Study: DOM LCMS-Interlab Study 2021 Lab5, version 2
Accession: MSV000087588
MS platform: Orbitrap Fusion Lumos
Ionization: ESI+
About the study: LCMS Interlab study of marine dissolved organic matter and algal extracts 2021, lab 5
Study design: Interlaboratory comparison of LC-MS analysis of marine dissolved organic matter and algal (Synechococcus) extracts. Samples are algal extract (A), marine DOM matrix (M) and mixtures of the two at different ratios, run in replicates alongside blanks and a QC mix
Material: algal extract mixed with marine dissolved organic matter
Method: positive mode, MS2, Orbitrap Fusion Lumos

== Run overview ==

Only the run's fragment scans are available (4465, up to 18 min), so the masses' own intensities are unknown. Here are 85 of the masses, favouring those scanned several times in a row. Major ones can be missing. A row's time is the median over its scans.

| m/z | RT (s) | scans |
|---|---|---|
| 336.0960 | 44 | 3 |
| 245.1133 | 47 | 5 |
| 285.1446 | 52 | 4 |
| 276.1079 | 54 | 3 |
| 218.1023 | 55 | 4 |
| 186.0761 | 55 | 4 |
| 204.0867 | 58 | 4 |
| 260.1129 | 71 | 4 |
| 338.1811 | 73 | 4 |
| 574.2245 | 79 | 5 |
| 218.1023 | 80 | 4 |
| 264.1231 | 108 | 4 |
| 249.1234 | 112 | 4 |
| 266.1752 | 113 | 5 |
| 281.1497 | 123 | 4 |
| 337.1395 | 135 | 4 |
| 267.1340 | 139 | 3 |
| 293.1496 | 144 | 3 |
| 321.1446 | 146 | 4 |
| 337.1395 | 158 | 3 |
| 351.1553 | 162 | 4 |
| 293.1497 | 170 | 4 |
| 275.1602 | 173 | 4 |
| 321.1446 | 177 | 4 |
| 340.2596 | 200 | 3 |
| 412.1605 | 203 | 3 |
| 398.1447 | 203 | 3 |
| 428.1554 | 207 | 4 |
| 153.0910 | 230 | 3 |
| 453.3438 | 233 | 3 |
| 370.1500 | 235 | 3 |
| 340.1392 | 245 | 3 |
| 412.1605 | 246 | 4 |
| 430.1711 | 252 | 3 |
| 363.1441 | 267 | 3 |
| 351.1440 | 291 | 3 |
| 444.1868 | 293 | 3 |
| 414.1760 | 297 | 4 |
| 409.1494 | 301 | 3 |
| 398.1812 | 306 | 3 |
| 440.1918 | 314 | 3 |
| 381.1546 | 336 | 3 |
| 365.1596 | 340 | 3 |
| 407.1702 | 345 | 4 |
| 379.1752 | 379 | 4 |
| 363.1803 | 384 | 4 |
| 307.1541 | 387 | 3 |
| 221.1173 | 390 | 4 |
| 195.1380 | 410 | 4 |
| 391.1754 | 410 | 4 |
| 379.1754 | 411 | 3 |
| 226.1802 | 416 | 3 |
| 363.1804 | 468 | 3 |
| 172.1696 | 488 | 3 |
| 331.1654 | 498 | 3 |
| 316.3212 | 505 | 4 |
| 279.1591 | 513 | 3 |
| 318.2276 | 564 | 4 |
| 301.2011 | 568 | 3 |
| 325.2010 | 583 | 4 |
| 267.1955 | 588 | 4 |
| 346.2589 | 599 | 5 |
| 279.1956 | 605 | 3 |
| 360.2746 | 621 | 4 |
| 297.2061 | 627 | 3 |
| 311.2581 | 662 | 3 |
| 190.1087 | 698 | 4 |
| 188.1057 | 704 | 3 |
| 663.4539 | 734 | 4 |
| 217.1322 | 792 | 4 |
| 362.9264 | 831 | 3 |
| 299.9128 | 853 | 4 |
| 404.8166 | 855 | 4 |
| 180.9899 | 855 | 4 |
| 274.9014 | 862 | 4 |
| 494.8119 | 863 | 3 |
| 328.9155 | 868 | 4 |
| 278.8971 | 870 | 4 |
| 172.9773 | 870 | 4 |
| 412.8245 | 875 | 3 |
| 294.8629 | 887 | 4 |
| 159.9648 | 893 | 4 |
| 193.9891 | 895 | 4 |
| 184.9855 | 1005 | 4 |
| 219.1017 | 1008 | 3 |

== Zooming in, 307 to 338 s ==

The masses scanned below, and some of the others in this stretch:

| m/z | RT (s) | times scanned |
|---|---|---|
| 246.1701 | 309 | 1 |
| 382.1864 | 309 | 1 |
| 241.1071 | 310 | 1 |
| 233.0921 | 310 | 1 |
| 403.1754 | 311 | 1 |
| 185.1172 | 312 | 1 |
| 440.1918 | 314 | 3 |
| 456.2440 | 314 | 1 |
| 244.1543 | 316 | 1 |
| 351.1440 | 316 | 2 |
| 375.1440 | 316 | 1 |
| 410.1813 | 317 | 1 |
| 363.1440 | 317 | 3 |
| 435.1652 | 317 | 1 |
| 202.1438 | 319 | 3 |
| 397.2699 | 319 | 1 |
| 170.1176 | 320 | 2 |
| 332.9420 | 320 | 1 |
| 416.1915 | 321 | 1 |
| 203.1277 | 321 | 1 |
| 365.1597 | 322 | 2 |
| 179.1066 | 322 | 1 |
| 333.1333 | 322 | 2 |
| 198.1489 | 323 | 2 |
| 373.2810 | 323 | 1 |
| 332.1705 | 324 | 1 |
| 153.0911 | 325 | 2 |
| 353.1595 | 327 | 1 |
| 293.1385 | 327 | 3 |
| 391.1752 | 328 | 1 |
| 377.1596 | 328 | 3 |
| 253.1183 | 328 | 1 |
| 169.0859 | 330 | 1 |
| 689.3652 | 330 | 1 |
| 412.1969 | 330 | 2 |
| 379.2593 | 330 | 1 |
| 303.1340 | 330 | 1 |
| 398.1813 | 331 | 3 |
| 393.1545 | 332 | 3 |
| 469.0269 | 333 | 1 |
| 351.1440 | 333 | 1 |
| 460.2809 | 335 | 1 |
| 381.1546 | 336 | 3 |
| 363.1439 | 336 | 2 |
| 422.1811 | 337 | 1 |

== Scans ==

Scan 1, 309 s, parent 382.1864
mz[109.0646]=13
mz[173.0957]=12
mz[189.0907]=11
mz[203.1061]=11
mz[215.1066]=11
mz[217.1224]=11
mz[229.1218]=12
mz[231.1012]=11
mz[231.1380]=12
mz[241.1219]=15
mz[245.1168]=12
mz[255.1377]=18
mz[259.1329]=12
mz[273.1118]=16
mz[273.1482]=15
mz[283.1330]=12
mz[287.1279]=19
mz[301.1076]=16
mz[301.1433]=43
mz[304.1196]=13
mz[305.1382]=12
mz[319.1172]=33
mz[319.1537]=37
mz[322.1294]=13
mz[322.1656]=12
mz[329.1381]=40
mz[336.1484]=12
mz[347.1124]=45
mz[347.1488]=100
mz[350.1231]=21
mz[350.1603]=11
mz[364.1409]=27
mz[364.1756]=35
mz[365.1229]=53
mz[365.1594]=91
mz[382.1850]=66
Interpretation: Ion formula C19H28NO7+; adduct and structure open.
Peak formulas, by exact mass:
- 109.0646 C7H9O+
- 173.0957 C12H13O+
- 189.0907 C12H13O2+
- 203.1061 C13H15O2+
- 215.1066 C14H15O2+
- 217.1224 C14H17O2+
- 229.1218 C15H17O2+
- 231.1012 C14H15O3+
- 231.1380 C15H19O2+
- 241.1219 C16H17O2+
- 245.1168 C15H17O3+
- 255.1377 C17H19O2+
- 259.1329 C16H19O3+
- 273.1118 C16H17O4+
- 273.1482 C17H21O3+
- 283.1330 C18H19O3+
- 287.1279 C17H19O4+
- 301.1433 C18H21O4+
- 305.1382 C17H21O5+ (loss of C2H7NO2)
- 319.1172 C17H19O6+
- 319.1537 C18H23O5+ (loss of CH5NO2)
- 329.1381 C19H21O5+ (loss of 2 H2O + NH3)
- 347.1488 C19H23O6+ (loss of H2O + NH3)
- 364.1756 C19H26NO6+ (loss of H2O)
- 365.1594 C19H25O7+ (loss of NH3)
- 382.1850 C19H28NO7+ precursor

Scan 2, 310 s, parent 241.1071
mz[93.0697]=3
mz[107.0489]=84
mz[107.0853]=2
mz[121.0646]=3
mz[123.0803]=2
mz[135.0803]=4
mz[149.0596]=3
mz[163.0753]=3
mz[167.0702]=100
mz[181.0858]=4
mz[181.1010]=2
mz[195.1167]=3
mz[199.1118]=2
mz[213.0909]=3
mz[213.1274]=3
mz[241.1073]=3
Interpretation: C12H17O5+; most likely C12H16O5 as [M+H]+. No structure assigned.
Peak formulas, by exact mass:
- 107.0489 C7H7O+
- 167.0702 C9H11O3+ (loss of C3H6O2)
- 181.0858 C10H13O3+ (loss of C2H4O2)
- 241.1073 C12H17O5+ precursor
Structure candidates for C12H16O5 [M+H]+, most likely first:
- 0.10 methyl 3-[5-(3-methoxy-3-oxopropyl)furan-2-yl]propanoate, COC(=O)CCc1ccc(CCC(=O)OC)o1
- 0.90 none of these

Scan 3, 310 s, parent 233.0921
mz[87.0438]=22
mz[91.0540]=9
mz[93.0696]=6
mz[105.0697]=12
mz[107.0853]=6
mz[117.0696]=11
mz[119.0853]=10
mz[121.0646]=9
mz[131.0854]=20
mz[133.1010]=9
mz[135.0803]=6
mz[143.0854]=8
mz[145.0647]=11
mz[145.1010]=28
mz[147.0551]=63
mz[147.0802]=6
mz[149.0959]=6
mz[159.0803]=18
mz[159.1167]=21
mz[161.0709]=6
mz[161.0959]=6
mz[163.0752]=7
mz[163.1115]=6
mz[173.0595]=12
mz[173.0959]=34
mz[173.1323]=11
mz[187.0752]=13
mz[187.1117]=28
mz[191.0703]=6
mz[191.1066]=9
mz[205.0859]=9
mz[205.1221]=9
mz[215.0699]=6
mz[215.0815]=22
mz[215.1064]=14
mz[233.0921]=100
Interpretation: Ion formula C12H13N2O3+; adduct and structure open.
Peak formulas, by exact mass:
- 87.0438 C4H7O2+
- 91.0540 C7H7+
- 93.0696 C7H9+
- 105.0697 C8H9+
- 107.0853 C8H11+
- 117.0696 C9H9+
- 119.0853 C9H11+
- 121.0646 C8H9O+
- 131.0854 C10H11+
- 133.1010 C10H13+ (loss of C2N2O3)
- 135.0803 C9H11O+ (loss of C3H2N2O2)
- 143.0854 C11H11+ (loss of CH2N2O3)
- 145.0647 C10H9O+ (loss of C2H4N2O2)
- 145.1010 C11H13+ (loss of CN2O3)
- 147.0551 C8H7N2O+ (loss of C4H6O2)
- 147.0802 C10H11O+ (loss of C2H2N2O2)
- 149.0959 C10H13O+ (loss of C2N2O2)
- 159.0803 C11H11O+ (loss of CH2N2O2)
- 161.0709 C9H9N2O+ (loss of C3H4O2)
- 161.0959 C11H13O+ (loss of CN2O2)
- 163.0752 C10H11O2+ (loss of C2H2N2O)
- 173.0595 C11H9O2+ (loss of CH4N2O)
- 191.0703 C11H11O3+ (loss of CH2N2)
- 215.0815 C12H11N2O2+ (loss of H2O)
- 233.0921 C12H13N2O3+ precursor

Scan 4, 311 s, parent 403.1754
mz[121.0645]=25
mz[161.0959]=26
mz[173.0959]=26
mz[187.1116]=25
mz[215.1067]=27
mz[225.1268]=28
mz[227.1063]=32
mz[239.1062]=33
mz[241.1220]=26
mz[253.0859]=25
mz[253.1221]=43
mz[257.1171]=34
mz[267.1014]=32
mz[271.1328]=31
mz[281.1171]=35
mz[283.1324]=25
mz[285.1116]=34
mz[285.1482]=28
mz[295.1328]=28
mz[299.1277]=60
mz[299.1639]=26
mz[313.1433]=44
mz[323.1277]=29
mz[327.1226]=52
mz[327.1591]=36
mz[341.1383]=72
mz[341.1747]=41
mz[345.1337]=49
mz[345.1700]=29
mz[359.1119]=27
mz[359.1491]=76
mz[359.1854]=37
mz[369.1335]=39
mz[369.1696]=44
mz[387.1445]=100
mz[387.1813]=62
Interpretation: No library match. Formula: undetermined. Losses from the precursor: CO2 to 359.1854, C5H8O4 to 271.1328, C6H10O4 to 257.1171, C6H10O5 to 241.1220. Fragments with one fitting formula: 121.0645 C8H9O+.

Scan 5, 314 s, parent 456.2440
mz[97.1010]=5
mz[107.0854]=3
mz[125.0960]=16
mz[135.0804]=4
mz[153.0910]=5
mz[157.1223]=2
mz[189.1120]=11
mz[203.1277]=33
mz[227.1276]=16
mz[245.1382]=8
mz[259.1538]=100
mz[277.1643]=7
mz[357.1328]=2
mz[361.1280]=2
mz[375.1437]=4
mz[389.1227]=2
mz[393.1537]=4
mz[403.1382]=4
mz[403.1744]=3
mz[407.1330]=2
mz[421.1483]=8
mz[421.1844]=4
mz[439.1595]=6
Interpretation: C19H38NO11+; most likely C19H34O11 as [M+NH4]+. No structure assigned. Likely class: Glycerolipids.
Peak formulas, by exact mass:
- 97.1010 C7H13+
- 125.0960 C8H13O+
- 153.0910 C9H13O2+
- 189.1120 C9H17O4+
- 203.1277 C10H19O4+
- 227.1276 C12H19O4+
- 245.1382 C12H21O5+
- 259.1538 C13H23O5+
- 277.1643 C13H25O6+

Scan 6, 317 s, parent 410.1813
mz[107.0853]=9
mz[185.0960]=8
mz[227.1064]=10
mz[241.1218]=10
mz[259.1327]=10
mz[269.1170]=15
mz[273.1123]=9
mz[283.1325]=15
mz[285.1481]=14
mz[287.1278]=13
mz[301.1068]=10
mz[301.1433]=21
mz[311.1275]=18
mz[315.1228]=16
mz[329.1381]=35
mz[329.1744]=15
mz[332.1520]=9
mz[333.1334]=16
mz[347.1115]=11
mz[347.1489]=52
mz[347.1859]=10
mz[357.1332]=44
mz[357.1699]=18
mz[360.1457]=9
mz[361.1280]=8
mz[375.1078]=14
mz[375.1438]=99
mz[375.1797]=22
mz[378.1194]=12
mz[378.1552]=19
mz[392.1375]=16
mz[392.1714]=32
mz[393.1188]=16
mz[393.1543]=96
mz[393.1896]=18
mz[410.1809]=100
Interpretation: C20H28NO8+; most likely C20H24O8 as [M+NH4]+. No structure assigned.
Peak formulas, by exact mass:
- 107.0853 C8H11+
- 185.0960 C13H13O+
- 227.1064 C15H15O2+
- 241.1218 C16H17O2+
- 259.1327 C16H19O3+
- 269.1170 C17H17O3+
- 273.1123 C16H17O4+
- 283.1325 C18H19O3+
- 285.1481 C18H21O3+
- 287.1278 C17H19O4+
- 301.1068 C17H17O5+
- 301.1433 C18H21O4+
- 311.1275 C19H19O4+
- 315.1228 C18H19O5+
- 329.1381 C19H21O5+
- 333.1334 C18H21O6+ (loss of C2H7NO2)
- 347.1115 C18H19O7+
- 347.1489 C19H23O6+ (loss of CH5NO2)
- 357.1332 C20H21O6+ (loss of 2 H2O + NH3)
- 361.1280 C19H21O7+
- 375.1438 C20H23O7+ (loss of H2O + NH3)
- 393.1543 C20H25O8+ (loss of NH3)
- 410.1809 C20H28NO8+ precursor

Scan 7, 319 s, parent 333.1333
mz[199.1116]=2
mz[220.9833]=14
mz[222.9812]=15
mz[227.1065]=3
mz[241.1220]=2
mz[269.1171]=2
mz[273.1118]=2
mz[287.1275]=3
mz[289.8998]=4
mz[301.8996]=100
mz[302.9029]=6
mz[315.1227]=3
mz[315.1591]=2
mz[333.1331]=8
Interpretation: Tentative composition C18H21O6+. Some main peaks are unassigned, so the spectrum may be mixed.

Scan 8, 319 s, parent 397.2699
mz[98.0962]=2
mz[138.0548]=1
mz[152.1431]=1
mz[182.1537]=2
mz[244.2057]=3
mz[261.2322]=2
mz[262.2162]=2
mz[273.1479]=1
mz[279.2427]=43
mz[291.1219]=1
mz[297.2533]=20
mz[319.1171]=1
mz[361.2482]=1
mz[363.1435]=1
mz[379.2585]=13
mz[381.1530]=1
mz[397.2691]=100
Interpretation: Tentative composition C21H37N2O5+.
Peak formulas, by exact mass:
- 98.0962 C6H12N+
- 244.2057 C17H26N+
- 261.2322 C17H29N2+
- 262.2162 C17H28NO+
- 279.2427 C17H31N2O+
- 297.2533 C17H33N2O2+
- 379.2585 C21H35N2O4+ (loss of H2O)
- 397.2691 C21H37N2O5+ precursor

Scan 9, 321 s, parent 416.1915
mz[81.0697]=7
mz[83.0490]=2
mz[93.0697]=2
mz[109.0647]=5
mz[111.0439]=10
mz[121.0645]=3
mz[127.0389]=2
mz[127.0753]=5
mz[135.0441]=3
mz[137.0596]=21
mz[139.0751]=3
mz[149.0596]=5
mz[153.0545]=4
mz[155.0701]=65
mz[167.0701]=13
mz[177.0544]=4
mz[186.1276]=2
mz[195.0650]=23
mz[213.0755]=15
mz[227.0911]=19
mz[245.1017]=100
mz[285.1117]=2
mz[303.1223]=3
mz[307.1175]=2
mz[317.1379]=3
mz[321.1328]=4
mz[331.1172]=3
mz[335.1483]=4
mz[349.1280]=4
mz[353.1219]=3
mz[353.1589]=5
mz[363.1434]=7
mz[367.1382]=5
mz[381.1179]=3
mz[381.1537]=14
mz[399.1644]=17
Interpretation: C19H30NO9+; most likely C19H26O9 as [M+NH4]+. No structure assigned.
Peak formulas, by exact mass:
- 81.0697 C6H9+
- 109.0647 C7H9O+
- 111.0439 C6H7O2+
- 127.0753 C7H11O2+
- 137.0596 C8H9O2+
- 149.0596 C9H9O2+
- 155.0701 C8H11O3+
- 167.0701 C9H11O3+
- 177.0544 C10H9O3+
- 195.0650 C10H11O4+
- 213.0755 C10H13O5+
- 227.0911 C11H15O5+
- 245.1017 C11H17O6+
- 335.1483 C18H23O6+
- 353.1589 C18H25O7+ (loss of CH5NO2)
- 363.1434 C19H23O7+ (loss of 2 H2O + NH3)
- 367.1382 C18H23O8+
- 381.1537 C19H25O8+ (loss of H2O + NH3)
- 399.1644 C19H27O9+ (loss of NH3)

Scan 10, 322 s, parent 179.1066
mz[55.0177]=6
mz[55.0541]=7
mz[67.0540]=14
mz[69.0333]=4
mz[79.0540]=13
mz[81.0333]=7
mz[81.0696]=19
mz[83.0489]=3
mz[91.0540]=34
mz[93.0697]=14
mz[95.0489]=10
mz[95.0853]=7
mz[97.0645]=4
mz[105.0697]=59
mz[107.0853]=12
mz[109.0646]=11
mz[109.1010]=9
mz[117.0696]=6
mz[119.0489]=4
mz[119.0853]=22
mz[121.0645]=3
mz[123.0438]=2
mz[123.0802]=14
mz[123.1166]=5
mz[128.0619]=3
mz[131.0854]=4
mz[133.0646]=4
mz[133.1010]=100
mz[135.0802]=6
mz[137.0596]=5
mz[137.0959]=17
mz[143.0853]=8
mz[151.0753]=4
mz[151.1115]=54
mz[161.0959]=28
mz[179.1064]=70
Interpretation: Level 3: related to the [M+H-2H2O]+ ion of Dihydrojasmonic Acid, CCCCCC1C(=O)CCC1CC(=O)O, with +O -CH2 (+1.9793 Da). That gives C11H15O2+. The scaffold is a hypothesis.
Peak formulas, by exact mass:
- 55.0177 C3H3O+
- 55.0541 C4H7+
- 67.0540 C5H7+
- 69.0333 C4H5O+
- 79.0540 C6H7+
- 81.0333 C5H5O+ (loss of C6H10O)
- 81.0696 C6H9+ (loss of C5H6O2)
- 83.0489 C5H7O+ (loss of C6H8O)
- 91.0540 C7H7+ (loss of C4H8O2)
- 93.0697 C7H9+ (loss of C4H6O2)
- 95.0489 C6H7O+ (loss of C5H8O)
- 95.0853 C7H11+ (loss of C4H4O2)
- 97.0645 C6H9O+ (loss of C5H6O)
- 105.0697 C8H9+ (loss of C3H6O2)
- 107.0853 C8H11+ (loss of C3H4O2)
- 109.0646 C7H9O+ (loss of C4H6O)
- 109.1010 C8H13+ (loss of C3H2O2)
- 117.0696 C9H9+ (loss of C2H6O2)
- 119.0489 C8H7O+ (loss of C3H8O)
- 119.0853 C9H11+ (loss of C2H4O2)
- 121.0645 C8H9O+ (loss of C3H6O)
- 123.0438 C7H7O2+ (loss of C4H8)
- 123.0802 C8H11O+ (loss of C3H4O)
- 131.0854 C10H11+ (loss of CH4O2)
- 133.0646 C9H9O+ (loss of C2H6O)
- 133.1010 C10H13+ (loss of CH2O2)
- 135.0802 C9H11O+ (loss of C2H4O)
- 137.0596 C8H9O2+ (loss of C3H6)
- 137.0959 C9H13O+ (loss of C2H2O)
- 151.0753 C9H11O2+ (loss of C2H4)
- 151.1115 C10H15O+ (loss of CO)
- 161.0959 C11H13O+ (loss of H2O)
- 179.1064 C11H15O2+ precursor

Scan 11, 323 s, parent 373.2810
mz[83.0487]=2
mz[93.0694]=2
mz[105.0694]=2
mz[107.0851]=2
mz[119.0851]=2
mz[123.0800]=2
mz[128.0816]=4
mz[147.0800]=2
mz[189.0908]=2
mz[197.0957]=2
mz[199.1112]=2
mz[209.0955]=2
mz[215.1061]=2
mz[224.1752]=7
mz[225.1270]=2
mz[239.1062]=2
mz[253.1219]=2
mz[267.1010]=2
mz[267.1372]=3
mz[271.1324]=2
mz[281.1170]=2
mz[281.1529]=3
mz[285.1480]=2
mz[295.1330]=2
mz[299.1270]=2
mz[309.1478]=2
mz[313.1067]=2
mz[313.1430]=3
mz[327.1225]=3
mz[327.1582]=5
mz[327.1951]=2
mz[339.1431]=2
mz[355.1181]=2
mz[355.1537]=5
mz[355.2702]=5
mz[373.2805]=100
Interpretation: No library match. Formula: undetermined. Losses from the precursor: H2O to 355.2702. Fragments with one fitting formula: 128.0816 C5H10N3O+, 123.0800 C8H11O+, 119.0851 C9H11+, 107.0851 C8H11+, 105.0694 C8H9+, 93.0694 C7H9+, 83.0487 C5H7O+.

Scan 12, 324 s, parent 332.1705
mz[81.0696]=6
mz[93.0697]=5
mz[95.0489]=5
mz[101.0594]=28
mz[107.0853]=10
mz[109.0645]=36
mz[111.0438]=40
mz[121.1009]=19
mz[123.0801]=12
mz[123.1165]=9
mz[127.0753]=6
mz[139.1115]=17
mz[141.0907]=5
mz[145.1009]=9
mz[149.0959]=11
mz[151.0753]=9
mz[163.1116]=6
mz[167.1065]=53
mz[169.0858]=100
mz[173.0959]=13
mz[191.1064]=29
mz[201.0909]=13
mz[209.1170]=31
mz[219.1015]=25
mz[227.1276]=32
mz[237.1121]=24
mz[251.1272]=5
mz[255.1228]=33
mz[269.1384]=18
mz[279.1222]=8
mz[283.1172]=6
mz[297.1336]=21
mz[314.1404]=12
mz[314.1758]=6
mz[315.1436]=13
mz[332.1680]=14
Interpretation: C15H26NO7+; most likely C15H22O7 as [M+NH4]+. No structure assigned.
Peak formulas, by exact mass:
- 81.0696 C6H9+
- 93.0697 C7H9+
- 95.0489 C6H7O+
- 101.0594 C5H9O2+
- 107.0853 C8H11+
- 109.0645 C7H9O+
- 111.0438 C6H7O2+
- 121.1009 C9H13+
- 123.0801 C8H11O+
- 123.1165 C9H15+
- 127.0753 C7H11O2+
- 139.1115 C9H15O+
- 141.0907 C8H13O2+
- 145.1009 C11H13+
- 149.0959 C10H13O+
- 151.0753 C9H11O2+
- 163.1116 C11H15O+
- 167.1065 C10H15O2+
- 169.0858 C9H13O3+
- 173.0959 C12H13O+
- 191.1064 C12H15O2+
- 201.0909 C13H13O2+
- 209.1170 C12H17O3+
- 219.1015 C13H15O3+
- 227.1276 C12H19O4+
- 237.1121 C13H17O4+
- 251.1272 C14H19O4+
- 255.1228 C13H19O5+ (loss of C2H7NO2)
- 269.1384 C14H21O5+ (loss of CH5NO2)
- 279.1222 C15H19O5+ (loss of 2 H2O + NH3)
- 283.1172 C14H19O6+
- 297.1336 C15H21O6+ (loss of H2O + NH3)
- 315.1436 C15H23O7+ (loss of NH3)
- 332.1680 C15H26NO7+ precursor

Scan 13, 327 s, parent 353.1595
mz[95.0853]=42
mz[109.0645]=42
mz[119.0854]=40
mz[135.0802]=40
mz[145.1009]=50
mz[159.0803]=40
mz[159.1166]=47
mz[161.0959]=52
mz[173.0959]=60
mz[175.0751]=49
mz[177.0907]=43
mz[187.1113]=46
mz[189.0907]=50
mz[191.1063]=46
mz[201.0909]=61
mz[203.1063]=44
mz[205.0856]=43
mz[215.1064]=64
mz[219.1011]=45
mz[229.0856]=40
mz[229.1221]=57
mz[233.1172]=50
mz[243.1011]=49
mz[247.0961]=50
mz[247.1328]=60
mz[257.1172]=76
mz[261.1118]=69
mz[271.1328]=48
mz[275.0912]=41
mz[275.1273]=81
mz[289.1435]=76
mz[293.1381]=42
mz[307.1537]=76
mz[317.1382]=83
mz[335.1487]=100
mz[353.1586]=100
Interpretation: C18H25O7+; most likely C18H24O7 as [M+H]+. No structure assigned.
Peak formulas, by exact mass:
- 95.0853 C7H11+
- 109.0645 C7H9O+
- 119.0854 C9H11+
- 135.0802 C9H11O+
- 145.1009 C11H13+
- 159.0803 C11H11O+
- 159.1166 C12H15+
- 161.0959 C11H13O+
- 173.0959 C12H13O+
- 175.0751 C11H11O2+
- 177.0907 C11H13O2+
- 187.1113 C13H15O+
- 189.0907 C12H13O2+
- 191.1063 C12H15O2+
- 201.0909 C13H13O2+
- 203.1063 C13H15O2+
- 205.0856 C12H13O3+
- 215.1064 C14H15O2+
- 219.1011 C13H15O3+
- 229.1221 C15H17O2+
- 233.1172 C14H17O3+
- 243.1011 C15H15O3+
- 247.0961 C14H15O4+
- 247.1328 C15H19O3+
- 257.1172 C16H17O3+
- 261.1118 C15H17O4+ (loss of C3H8O3)
- 271.1328 C17H19O3+
- 275.0912 C15H15O5+
- 275.1273 C16H19O4+ (loss of C2H6O3)
- 289.1435 C17H21O4+ (loss of CH2O2 + H2O)
- 293.1381 C16H21O5+ (loss of C2H4O2)
- 307.1537 C17H23O5+ (loss of CH2O2)
- 317.1382 C18H21O5+ (loss of 2 H2O)
- 335.1487 C18H23O6+ (loss of H2O)
- 353.1586 C18H25O7+ precursor

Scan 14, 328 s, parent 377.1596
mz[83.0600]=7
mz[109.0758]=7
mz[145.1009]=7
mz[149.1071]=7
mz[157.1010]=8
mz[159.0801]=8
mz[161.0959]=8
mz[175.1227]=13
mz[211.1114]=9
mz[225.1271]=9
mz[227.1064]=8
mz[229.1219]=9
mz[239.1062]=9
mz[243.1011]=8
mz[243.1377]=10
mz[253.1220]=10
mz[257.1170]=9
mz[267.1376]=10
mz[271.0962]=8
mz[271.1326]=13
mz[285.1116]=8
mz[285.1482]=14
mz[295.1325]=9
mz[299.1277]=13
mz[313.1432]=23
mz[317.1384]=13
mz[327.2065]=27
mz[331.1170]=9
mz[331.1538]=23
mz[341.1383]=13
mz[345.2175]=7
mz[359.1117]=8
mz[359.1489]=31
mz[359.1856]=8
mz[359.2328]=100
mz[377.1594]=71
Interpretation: C20H25O7+; most likely C20H24O7 as [M+H]+. No structure assigned.
Peak formulas, by exact mass:
- 145.1009 C11H13+
- 157.1010 C12H13+
- 159.0801 C11H11O+
- 161.0959 C11H13O+
- 211.1114 C15H15O+
- 225.1271 C16H17O+
- 227.1064 C15H15O2+
- 229.1219 C15H17O2+
- 239.1062 C16H15O2+
- 243.1011 C15H15O3+
- 243.1377 C16H19O2+
- 253.1220 C17H17O2+
- 257.1170 C16H17O3+
- 267.1376 C18H19O2+
- 271.0962 C16H15O4+
- 271.1326 C17H19O3+
- 285.1116 C17H17O4+ (loss of C3H8O3)
- 285.1482 C18H21O3+ (loss of C2H4O4)
- 295.1325 C19H19O3+
- 299.1277 C18H19O4+ (loss of C2H6O3)
- 313.1432 C19H21O4+ (loss of CH2O2 + H2O)
- 317.1384 C18H21O5+ (loss of C2H4O2)
- 331.1170 C18H19O6+ (loss of C2H6O)
- 331.1538 C19H23O5+ (loss of CH2O2)
- 341.1383 C20H21O5+ (loss of 2 H2O)
- 359.1489 C20H23O6+ (loss of H2O)
- 377.1594 C20H25O7+ precursor

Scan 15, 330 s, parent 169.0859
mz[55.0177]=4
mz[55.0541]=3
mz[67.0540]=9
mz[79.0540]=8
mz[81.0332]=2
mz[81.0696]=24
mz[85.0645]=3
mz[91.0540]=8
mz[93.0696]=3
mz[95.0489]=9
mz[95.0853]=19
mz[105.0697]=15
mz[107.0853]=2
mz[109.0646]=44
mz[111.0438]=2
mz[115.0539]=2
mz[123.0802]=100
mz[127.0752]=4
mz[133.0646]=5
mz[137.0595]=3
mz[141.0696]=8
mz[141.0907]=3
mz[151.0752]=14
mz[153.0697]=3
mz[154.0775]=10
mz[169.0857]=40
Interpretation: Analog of FA 9:2; mass difference +13.9793, +O -H2. Ion C9H13O3+, neutral C9H12O3. The link is tentative.
Peak formulas, by exact mass:
- 55.0541 C4H7+
- 67.0540 C5H7+
- 79.0540 C6H7+ (loss of C3H6O3)
- 81.0332 C5H5O+ (loss of C4H8O2)
- 81.0696 C6H9+ (loss of C3H4O3)
- 85.0645 C5H9O+ (loss of C4H4O2)
- 91.0540 C7H7+ (loss of C2H6O3)
- 93.0696 C7H9+ (loss of C2H4O3)
- 95.0489 C6H7O+ (loss of C3H6O2)
- 95.0853 C7H11+ (loss of C2H2O3)
- 107.0853 C8H11+ (loss of CH2O3)
- 109.0646 C7H9O+ (loss of C2H4O2)
- 111.0438 C6H7O2+ (loss of C3H6O)
- 123.0802 C8H11O+ (loss of CH2O2)
- 133.0646 C9H9O+ (loss of 2 H2O)
- 151.0752 C9H11O2+ (loss of H2O)
- 169.0857 C9H13O3+ precursor

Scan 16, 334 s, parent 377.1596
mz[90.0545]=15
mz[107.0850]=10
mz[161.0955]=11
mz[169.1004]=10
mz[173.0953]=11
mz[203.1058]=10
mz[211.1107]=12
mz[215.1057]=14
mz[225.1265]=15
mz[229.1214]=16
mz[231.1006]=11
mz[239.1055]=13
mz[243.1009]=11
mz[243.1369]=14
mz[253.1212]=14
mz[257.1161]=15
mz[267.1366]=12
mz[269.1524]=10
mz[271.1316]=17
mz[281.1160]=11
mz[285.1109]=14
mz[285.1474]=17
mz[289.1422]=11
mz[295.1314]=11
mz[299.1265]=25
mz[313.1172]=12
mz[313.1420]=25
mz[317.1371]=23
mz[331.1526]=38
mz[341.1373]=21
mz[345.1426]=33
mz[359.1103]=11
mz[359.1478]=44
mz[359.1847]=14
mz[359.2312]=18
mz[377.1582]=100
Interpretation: C20H25O7+; most likely C20H24O7 as [M+H]+. No structure assigned.
Peak formulas, by exact mass:
- 107.0850 C8H11+
- 161.0955 C11H13O+
- 169.1004 C13H13+
- 173.0953 C12H13O+
- 203.1058 C13H15O2+
- 211.1107 C15H15O+
- 215.1057 C14H15O2+
- 225.1265 C16H17O+
- 229.1214 C15H17O2+
- 231.1006 C14H15O3+
- 239.1055 C16H15O2+
- 243.1009 C15H15O3+
- 243.1369 C16H19O2+
- 253.1212 C17H17O2+
- 257.1161 C16H17O3+
- 267.1366 C18H19O2+
- 269.1524 C18H21O2+
- 271.1316 C17H19O3+
- 281.1160 C18H17O3+
- 285.1109 C17H17O4+ (loss of C3H8O3)
- 285.1474 C18H21O3+ (loss of C2H4O4)
- 289.1422 C17H21O4+ (loss of C3H4O3)
- 295.1314 C19H19O3+
- 299.1265 C18H19O4+ (loss of C2H6O3)
- 313.1420 C19H21O4+ (loss of CH2O2 + H2O)
- 317.1371 C18H21O5+ (loss of C2H4O2)
- 331.1526 C19H23O5+ (loss of CH2O2)
- 341.1373 C20H21O5+ (loss of 2 H2O)
- 359.1478 C20H23O6+ (loss of H2O)
- 377.1582 C20H25O7+ precursor

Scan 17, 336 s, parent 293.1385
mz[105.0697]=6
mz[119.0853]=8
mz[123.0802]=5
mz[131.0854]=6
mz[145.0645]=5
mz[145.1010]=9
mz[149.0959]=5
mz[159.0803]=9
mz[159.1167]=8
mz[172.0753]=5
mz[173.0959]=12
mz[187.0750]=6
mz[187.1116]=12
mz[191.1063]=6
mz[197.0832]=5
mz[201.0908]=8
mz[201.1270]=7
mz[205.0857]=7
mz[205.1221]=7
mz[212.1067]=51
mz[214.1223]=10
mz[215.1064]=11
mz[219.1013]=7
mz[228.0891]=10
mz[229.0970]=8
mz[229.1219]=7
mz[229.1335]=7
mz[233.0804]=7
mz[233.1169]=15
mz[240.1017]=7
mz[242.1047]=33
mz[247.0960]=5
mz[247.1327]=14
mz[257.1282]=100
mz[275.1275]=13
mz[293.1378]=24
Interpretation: Ion formula C16H21O5+; adduct and structure open. Some main peaks are unassigned, so the spectrum may be mixed.

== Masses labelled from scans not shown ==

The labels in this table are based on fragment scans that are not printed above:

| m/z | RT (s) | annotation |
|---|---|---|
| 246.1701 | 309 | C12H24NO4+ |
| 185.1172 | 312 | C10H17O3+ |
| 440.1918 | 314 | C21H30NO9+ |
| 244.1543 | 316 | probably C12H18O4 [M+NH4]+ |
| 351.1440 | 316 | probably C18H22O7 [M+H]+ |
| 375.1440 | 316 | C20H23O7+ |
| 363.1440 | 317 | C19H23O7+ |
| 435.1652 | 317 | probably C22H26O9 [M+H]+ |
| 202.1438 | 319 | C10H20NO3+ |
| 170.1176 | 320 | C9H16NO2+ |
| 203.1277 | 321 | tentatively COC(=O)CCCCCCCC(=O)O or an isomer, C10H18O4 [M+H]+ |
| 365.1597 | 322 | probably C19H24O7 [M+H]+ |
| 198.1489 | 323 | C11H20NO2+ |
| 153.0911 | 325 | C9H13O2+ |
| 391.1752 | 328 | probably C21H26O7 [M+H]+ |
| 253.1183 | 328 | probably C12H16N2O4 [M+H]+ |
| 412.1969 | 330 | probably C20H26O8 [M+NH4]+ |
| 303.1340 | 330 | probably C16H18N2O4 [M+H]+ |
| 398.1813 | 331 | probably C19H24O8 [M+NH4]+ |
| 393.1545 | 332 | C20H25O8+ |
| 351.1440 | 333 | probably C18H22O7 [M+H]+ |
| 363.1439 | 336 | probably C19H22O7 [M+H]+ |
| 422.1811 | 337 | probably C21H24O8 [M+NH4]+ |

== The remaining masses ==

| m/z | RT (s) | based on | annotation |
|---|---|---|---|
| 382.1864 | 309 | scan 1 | C19H28NO7+ |
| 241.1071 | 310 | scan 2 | probably C12H16O5 [M+H]+ |
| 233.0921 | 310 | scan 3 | C12H13N2O3+ |
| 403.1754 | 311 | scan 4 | not assigned |
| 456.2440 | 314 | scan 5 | probably C19H34O11 [M+NH4]+ |
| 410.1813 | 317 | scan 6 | probably C20H24O8 [M+NH4]+ |
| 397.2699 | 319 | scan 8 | tentatively C21H37N2O5+ |
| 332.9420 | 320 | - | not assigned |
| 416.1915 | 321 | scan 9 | probably C19H26O9 [M+NH4]+ |
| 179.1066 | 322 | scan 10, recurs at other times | C11H15O2+ (perhaps background, or a peak's tail) |
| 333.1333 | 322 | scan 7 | tentatively C18H21O6+ (the spectrum may be mixed) |
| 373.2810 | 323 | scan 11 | not assigned |
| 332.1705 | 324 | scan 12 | probably C15H22O7 [M+NH4]+ |
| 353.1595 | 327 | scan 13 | probably C18H24O7 [M+H]+ |
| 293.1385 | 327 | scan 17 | probably C16H21O5+ (the spectrum may be mixed) |
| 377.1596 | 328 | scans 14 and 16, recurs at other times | probably C20H24O7 [M+H]+ (perhaps background, or a peak's tail) |
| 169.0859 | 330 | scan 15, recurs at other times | C9H13O3+ (perhaps background, or a peak's tail) |
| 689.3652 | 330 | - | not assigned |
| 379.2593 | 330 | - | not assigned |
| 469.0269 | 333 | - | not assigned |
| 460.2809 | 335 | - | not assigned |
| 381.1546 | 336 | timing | probably [M+H]+ of the molecule that gives 398.1813 (C19H24O8) |

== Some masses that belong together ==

- At 331 s, 2 masses probably come from one molecule, C19H24O8: 398.1813 [M+NH4]+ and 381.1546 [M+H]+.